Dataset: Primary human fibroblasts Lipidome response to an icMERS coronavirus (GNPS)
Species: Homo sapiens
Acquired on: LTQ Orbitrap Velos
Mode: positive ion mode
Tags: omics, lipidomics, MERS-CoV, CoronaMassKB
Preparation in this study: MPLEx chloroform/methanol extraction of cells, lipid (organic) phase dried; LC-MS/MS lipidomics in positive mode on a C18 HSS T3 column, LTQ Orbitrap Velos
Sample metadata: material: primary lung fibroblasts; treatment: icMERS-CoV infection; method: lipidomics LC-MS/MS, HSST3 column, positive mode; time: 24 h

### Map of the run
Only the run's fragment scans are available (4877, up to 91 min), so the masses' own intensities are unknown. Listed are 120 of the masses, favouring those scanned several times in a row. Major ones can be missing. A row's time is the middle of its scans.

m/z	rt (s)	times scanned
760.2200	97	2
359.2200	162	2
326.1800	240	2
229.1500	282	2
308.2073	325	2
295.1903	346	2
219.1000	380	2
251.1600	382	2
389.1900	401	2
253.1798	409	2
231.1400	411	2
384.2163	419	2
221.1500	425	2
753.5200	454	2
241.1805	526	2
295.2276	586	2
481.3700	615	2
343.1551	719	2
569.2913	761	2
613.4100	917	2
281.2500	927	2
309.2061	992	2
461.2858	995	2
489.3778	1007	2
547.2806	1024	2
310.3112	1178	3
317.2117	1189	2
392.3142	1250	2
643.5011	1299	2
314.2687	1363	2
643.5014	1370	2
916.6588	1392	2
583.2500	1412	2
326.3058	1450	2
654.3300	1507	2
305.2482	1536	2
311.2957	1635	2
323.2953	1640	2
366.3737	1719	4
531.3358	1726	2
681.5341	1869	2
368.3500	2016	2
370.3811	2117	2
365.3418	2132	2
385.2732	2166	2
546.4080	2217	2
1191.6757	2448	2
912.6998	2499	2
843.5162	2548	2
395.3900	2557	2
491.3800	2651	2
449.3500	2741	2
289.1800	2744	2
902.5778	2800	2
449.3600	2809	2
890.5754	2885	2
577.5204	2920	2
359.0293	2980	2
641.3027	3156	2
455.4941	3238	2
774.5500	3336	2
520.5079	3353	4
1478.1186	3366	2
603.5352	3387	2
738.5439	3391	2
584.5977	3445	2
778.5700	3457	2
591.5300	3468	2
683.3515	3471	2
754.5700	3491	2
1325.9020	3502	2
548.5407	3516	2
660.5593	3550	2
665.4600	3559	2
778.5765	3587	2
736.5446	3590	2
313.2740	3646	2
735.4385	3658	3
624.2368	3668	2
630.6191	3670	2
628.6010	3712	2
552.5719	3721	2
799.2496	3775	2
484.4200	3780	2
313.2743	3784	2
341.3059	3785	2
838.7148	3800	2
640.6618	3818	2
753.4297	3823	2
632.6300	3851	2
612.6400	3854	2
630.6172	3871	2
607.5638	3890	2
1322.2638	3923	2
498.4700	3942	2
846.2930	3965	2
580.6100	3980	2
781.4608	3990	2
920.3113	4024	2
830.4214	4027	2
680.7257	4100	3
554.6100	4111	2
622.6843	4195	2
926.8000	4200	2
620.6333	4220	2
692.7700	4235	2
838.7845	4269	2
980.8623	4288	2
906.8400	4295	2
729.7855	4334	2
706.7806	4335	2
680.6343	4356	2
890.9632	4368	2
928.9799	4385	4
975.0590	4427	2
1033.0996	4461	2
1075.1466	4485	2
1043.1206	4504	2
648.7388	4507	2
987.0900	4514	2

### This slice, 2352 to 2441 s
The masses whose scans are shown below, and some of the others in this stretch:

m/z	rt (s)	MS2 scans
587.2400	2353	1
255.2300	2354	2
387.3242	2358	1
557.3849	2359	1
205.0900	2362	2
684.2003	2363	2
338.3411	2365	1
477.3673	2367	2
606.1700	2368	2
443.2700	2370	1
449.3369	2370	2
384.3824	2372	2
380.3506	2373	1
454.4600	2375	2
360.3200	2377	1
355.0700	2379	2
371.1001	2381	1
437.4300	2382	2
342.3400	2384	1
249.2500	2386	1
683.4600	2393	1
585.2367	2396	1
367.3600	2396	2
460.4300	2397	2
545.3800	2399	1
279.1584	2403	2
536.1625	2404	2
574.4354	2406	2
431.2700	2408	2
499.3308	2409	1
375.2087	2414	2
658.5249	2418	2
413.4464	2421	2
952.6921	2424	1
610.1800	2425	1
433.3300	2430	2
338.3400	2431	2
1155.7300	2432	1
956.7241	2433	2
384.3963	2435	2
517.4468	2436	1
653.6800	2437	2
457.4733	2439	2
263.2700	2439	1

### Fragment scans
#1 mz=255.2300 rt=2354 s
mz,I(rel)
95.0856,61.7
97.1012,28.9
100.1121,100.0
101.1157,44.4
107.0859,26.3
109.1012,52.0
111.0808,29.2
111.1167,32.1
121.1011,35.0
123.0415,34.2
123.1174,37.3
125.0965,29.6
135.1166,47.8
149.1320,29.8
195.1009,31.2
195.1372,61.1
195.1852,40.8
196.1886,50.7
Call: By mass alone: 111.1167 C8H15+, 109.1012 C8H13+, 97.1012 C7H13+, 95.0856 C7H11+.

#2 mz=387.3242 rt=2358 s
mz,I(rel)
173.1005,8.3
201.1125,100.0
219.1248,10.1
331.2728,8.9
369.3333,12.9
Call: Composition C24H44NaO2+; not identified further. This ion alone may not settle the call.

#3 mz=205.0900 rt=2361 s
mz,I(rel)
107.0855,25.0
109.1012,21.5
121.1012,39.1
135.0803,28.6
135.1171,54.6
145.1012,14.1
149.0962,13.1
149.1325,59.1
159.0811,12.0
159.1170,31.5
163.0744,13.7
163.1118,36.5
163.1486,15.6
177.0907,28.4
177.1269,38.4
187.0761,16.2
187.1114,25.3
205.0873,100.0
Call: By mass alone: 145.1012 C11H13+, 109.1012 C8H13+.

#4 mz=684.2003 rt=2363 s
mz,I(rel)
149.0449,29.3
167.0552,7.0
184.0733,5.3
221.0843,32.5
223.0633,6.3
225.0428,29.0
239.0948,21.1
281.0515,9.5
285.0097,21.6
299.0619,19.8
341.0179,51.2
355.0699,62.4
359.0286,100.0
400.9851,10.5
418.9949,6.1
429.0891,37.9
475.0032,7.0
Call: Reads as siloxane background ion. (p = 0.95)

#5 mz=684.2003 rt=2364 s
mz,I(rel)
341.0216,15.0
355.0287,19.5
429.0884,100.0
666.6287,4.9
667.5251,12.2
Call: Reads as siloxane background ion. This scan alone may not settle the call. (p = 0.93)

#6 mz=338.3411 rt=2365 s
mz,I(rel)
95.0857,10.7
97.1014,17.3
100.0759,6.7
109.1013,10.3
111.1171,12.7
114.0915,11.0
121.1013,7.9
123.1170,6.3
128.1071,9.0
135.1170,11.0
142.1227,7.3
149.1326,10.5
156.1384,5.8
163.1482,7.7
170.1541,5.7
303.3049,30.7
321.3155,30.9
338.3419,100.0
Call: A weak lead: FA 22:1 amide, C22H43NO, [M+H]+. (p = 0.60).
Annotated peaks:
  338.3419 C22H44NO+ precursor
  321.3155 C22H41O+ (loss of NH3)
  303.3049 C22H39+ (loss of H2O + NH3)
  170.1541 C10H20NO+
  163.1482 C12H19+
  156.1384 C9H18NO+
  149.1326 C11H17+
  142.1227 C8H16NO+
  135.1170 C10H15+
  128.1071 C7H14NO+
  123.1170 C9H15+
  121.1013 C9H13+
  114.0915 C6H12NO+
  111.1171 C8H15+
  109.1013 C8H13+
  100.0759 C5H10NO+
  97.1014 C7H13+
  95.0857 C7H11+

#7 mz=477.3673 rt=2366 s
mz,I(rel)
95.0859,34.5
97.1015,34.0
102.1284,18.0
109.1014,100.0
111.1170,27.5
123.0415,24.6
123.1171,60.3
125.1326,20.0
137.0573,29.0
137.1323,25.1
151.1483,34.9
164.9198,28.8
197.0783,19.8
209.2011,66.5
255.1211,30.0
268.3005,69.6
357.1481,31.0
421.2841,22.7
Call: By mass alone: 151.1483 C11H19+, 137.1323 C10H17+, 125.1326 C9H17+, 123.1171 C9H15+, 111.1170 C8H15+, 109.1014 C8H13+, 102.1284 C6H16N+, 97.1015 C7H13+, 95.0859 C7H11+.

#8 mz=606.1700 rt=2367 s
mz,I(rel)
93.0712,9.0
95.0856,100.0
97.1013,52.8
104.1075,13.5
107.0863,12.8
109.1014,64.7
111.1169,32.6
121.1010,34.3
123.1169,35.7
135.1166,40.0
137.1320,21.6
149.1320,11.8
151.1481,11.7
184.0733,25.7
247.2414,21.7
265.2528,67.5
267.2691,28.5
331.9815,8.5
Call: By mass alone: 151.1481 C11H19+, 135.1166 C10H15+, 123.1169 C9H15+, 121.1010 C9H13+, 111.1169 C8H15+, 109.1014 C8H13+, 107.0863 C8H11+, 104.1075 C5H14NO+, 97.1013 C7H13+, 95.0856 C7H11+, 93.0712 C7H9+.

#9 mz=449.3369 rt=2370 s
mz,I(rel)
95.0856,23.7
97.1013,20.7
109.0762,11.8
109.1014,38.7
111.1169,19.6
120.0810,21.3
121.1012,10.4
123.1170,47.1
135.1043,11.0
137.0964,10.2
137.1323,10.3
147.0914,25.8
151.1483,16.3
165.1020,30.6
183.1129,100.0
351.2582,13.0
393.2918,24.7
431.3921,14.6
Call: By mass alone: 151.1483 C11H19+, 147.0914 C9H11N2+, 137.1323 C10H17+, 123.1170 C9H15+, 121.1012 C9H13+, 120.0810 C8H10N+, 111.1169 C8H15+, 109.1014 C8H13+, 109.0762 C6H9N2+, 97.1013 C7H13+, 95.0856 C7H11+. Ranked ion formulas (unconfirmed): C26H45N2O4+, score 0.38.

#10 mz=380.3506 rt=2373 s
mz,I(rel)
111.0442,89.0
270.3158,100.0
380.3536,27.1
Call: Ion C24H46NO2+, likely [M+H]+ of C24H45NO2; structure open. (p = 0.92).
Annotated peaks:
  380.3536 C24H46NO2+ precursor
  270.3158 C18H40N+
  111.0442 C6H7O2+
Structure candidates for C24H45NO2 [M+H]+, most likely first:
  CCCCCCCCCCCCCCCCCCNCc1ccc(CO)o1 (in silico) 23%
  something else 77%

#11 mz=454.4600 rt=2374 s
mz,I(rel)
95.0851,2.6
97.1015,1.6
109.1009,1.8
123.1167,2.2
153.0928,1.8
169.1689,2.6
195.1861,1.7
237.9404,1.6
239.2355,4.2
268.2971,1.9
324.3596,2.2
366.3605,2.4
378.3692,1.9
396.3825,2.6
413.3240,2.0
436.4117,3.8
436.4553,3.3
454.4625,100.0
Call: Ion formula probably C29H60NO2+. This scan alone may not settle the call.

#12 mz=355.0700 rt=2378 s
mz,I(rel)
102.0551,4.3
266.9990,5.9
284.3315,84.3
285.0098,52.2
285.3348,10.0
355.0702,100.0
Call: Reads as siloxane background ion. (p = 0.95)

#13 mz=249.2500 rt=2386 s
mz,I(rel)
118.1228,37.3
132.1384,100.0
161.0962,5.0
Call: Unknown.

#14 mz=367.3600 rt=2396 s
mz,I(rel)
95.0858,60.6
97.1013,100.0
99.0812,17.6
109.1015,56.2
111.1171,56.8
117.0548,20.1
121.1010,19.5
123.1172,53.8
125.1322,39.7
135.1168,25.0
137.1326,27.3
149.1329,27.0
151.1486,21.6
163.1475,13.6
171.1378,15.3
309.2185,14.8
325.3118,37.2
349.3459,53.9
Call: Ion formula probably C24H47O2+. (p = 0.68).
Annotated peaks:
  349.3459 C24H45O+ (loss of H2O)
  325.3118 C21H41O2+ (loss of C3H6)
  171.1378 C10H19O2+
  163.1475 C12H19+
  151.1486 C11H19+
  149.1329 C11H17+
  137.1326 C10H17+
  135.1168 C10H15+
  125.1322 C9H17+
  123.1172 C9H15+
  121.1010 C9H13+
  111.1171 C8H15+
  109.1015 C8H13+
  99.0812 C6H11O+
  97.1013 C7H13+
  95.0858 C7H11+

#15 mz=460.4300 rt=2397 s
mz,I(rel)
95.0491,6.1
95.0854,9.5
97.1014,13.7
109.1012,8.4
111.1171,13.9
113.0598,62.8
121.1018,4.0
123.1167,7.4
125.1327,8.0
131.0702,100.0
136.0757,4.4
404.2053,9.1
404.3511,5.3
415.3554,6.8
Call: By mass alone: 125.1327 C9H17+, 123.1167 C9H15+, 111.1171 C8H15+, 109.1012 C8H13+, 97.1014 C7H13+, 95.0854 C7H11+.

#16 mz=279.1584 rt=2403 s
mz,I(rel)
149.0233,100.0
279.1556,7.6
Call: Tentatively Dibutyl phthalate, CCCCOC(=O)c1ccccc1C(=O)OCCCC or a related isomer (C16H22O4, [M+H]+). (p = 0.51). Likely class: Benzene and substituted derivatives.
Annotated peaks:
  149.0233 C8H5O3+

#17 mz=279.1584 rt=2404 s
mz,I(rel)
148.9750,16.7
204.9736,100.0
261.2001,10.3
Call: Reads as inorganic or metal-containing ion. (p = 0.80)

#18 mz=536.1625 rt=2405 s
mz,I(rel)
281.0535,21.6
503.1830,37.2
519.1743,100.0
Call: Reads as siloxane background ion. This scan alone may not settle the call. (p = 0.93)

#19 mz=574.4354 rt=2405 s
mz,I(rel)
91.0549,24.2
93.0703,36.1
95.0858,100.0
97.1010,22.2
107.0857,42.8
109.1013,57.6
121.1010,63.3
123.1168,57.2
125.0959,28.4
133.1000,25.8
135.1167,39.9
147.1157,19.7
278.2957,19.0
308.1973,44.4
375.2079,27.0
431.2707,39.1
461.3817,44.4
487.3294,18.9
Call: By mass alone: 135.1167 C10H15+, 123.1168 C9H15+, 121.1010 C9H13+, 109.1013 C8H13+, 107.0857 C8H11+, 97.1010 C7H13+, 95.0858 C7H11+, 93.0703 C7H9+, 91.0549 C7H7+.

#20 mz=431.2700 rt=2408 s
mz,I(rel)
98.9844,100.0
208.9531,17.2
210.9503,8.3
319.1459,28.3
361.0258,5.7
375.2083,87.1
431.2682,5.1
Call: Ion formula probably C28H35N2O2+. This scan alone may not settle the call.

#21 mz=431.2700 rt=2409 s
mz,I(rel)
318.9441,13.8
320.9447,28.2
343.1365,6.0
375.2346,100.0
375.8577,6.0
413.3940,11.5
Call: Ion formula probably C28H35N2O2+. This scan alone may not settle the call. (p = 0.63).
Annotated peaks:
  375.2346 C26H31O2+ (loss of C2H4N2)

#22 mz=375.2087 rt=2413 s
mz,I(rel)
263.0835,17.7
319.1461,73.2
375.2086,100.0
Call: Mass differences fit C4H8 to 319.1461. Ranked ion formulas (unconfirmed): C24H27N2O2+, score 0.24.

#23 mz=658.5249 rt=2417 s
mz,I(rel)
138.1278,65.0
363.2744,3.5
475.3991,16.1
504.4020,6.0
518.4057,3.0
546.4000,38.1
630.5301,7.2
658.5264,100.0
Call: Mass differences fit CO to 630.5301. By mass alone: 138.1278 C9H16N+. Ranked ion formulas (unconfirmed): C37H72NO8+, score 0.48.

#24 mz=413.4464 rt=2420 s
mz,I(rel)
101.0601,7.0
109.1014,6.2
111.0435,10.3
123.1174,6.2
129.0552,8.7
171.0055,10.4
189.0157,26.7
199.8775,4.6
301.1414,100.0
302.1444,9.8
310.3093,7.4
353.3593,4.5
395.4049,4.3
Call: By mass alone: 123.1174 C9H15+, 109.1014 C8H13+.

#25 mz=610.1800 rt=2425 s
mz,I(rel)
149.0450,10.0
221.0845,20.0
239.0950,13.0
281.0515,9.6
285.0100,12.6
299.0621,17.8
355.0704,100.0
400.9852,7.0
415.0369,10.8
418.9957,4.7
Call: Reads as siloxane background ion. This scan alone may not settle the call. (p = 0.85)

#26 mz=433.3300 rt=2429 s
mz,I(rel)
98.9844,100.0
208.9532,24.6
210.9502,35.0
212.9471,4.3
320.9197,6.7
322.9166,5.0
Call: Ion formula probably C27H45O4+. This scan alone may not settle the call. Much of the strong signal is not assigned to this ion.

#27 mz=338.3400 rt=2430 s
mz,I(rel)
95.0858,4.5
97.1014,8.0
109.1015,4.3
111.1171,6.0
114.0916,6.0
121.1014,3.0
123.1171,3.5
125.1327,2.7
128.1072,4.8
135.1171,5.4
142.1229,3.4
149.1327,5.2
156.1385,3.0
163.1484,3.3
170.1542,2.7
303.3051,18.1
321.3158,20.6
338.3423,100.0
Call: Ion C22H44NO+, likely [M+H]+ of C22H43NO; structure open. (p = 0.98).
Annotated peaks:
  338.3423 C22H44NO+ precursor
  321.3158 C22H41O+ (loss of NH3)
  303.3051 C22H39+ (loss of H2O + NH3)
  170.1542 C10H20NO+
  163.1484 C12H19+
  156.1385 C9H18NO+
  149.1327 C11H17+
  142.1229 C8H16NO+
  135.1171 C10H15+
  128.1072 C7H14NO+
  125.1327 C9H17+
  123.1171 C9H15+
  121.1014 C9H13+
  114.0916 C6H12NO+
  111.1171 C8H15+
  109.1015 C8H13+
  97.1014 C7H13+
  95.0858 C7H11+

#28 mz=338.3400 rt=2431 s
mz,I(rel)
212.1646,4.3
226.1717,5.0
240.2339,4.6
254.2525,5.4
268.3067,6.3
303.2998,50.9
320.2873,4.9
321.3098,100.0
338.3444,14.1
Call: Composition C22H44NO+; not identified further. This scan alone may not settle the call.

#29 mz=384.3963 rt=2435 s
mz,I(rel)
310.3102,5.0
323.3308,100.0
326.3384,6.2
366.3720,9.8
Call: Ranked ion formulas (unconfirmed): C23H50N3O+, score 0.10.

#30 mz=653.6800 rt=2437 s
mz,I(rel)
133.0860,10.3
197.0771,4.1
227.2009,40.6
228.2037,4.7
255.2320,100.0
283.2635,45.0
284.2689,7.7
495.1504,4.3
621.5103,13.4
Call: Ranked ion formulas (unconfirmed): C43H89O3+, score 0.50. Top candidate: [M+H]+ of C43H88O3. Assuming C43H89O3+: assigned ions: 283.2635 C18H35O2+, 255.2320 C16H31O2+, 227.2009 C14H27O2+.

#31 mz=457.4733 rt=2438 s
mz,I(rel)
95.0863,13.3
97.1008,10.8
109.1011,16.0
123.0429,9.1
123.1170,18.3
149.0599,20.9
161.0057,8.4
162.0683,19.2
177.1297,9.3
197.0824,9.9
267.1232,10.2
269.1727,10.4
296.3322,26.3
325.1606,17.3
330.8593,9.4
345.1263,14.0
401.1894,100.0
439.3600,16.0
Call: By mass alone: 123.1170 C9H15+, 109.1011 C8H13+, 97.1008 C7H13+, 95.0863 C7H11+.

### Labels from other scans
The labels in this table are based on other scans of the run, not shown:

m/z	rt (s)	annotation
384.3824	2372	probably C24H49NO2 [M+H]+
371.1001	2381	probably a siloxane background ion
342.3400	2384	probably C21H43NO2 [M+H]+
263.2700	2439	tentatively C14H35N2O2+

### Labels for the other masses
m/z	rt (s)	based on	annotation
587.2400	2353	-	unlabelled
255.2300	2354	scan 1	unlabelled
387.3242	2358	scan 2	probably C24H44NaO2+
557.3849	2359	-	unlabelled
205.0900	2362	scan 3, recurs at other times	unlabelled (perhaps background, or a peak's tail)
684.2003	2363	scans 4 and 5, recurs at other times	probably a siloxane background ion (perhaps background, or a peak's tail)
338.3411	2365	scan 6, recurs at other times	tentatively FA 22:1 amide, C22H43NO [M+H]+, usually a lab contaminant (perhaps background, or a peak's tail)
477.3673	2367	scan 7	unlabelled
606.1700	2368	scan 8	unlabelled
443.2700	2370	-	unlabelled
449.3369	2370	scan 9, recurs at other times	unlabelled (perhaps background, or a peak's tail)
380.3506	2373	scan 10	probably C24H45NO2 [M+H]+
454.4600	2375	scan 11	tentatively C29H60NO2+
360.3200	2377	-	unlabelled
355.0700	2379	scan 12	probably a siloxane background ion
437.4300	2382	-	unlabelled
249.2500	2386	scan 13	unlabelled
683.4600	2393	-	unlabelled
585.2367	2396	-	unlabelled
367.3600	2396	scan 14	tentatively C24H47O2+
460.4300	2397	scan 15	unlabelled
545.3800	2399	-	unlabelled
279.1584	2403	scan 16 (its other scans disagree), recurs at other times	tentatively Dibutyl phthalate or an isomer, C16H22O4 [M+H]+, usually a lab contaminant (perhaps background, or a peak's tail)
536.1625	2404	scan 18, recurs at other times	probably a siloxane background ion (perhaps background, or a peak's tail)
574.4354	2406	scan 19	unlabelled
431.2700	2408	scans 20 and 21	tentatively C28H35N2O2+
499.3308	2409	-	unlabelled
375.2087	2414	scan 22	unlabelled
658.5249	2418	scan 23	unlabelled
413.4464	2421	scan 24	unlabelled
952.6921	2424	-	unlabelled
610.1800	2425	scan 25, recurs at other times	probably a siloxane background ion (perhaps background, or a peak's tail)
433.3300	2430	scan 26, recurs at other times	tentatively C27H45O4+ (the spectrum may be mixed) (perhaps background, or a peak's tail)
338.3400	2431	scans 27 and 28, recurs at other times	probably C22H43NO [M+H]+ (perhaps background, or a peak's tail)
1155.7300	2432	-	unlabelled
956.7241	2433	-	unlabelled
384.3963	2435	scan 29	unlabelled
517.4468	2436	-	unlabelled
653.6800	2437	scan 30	unlabelled
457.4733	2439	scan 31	unlabelled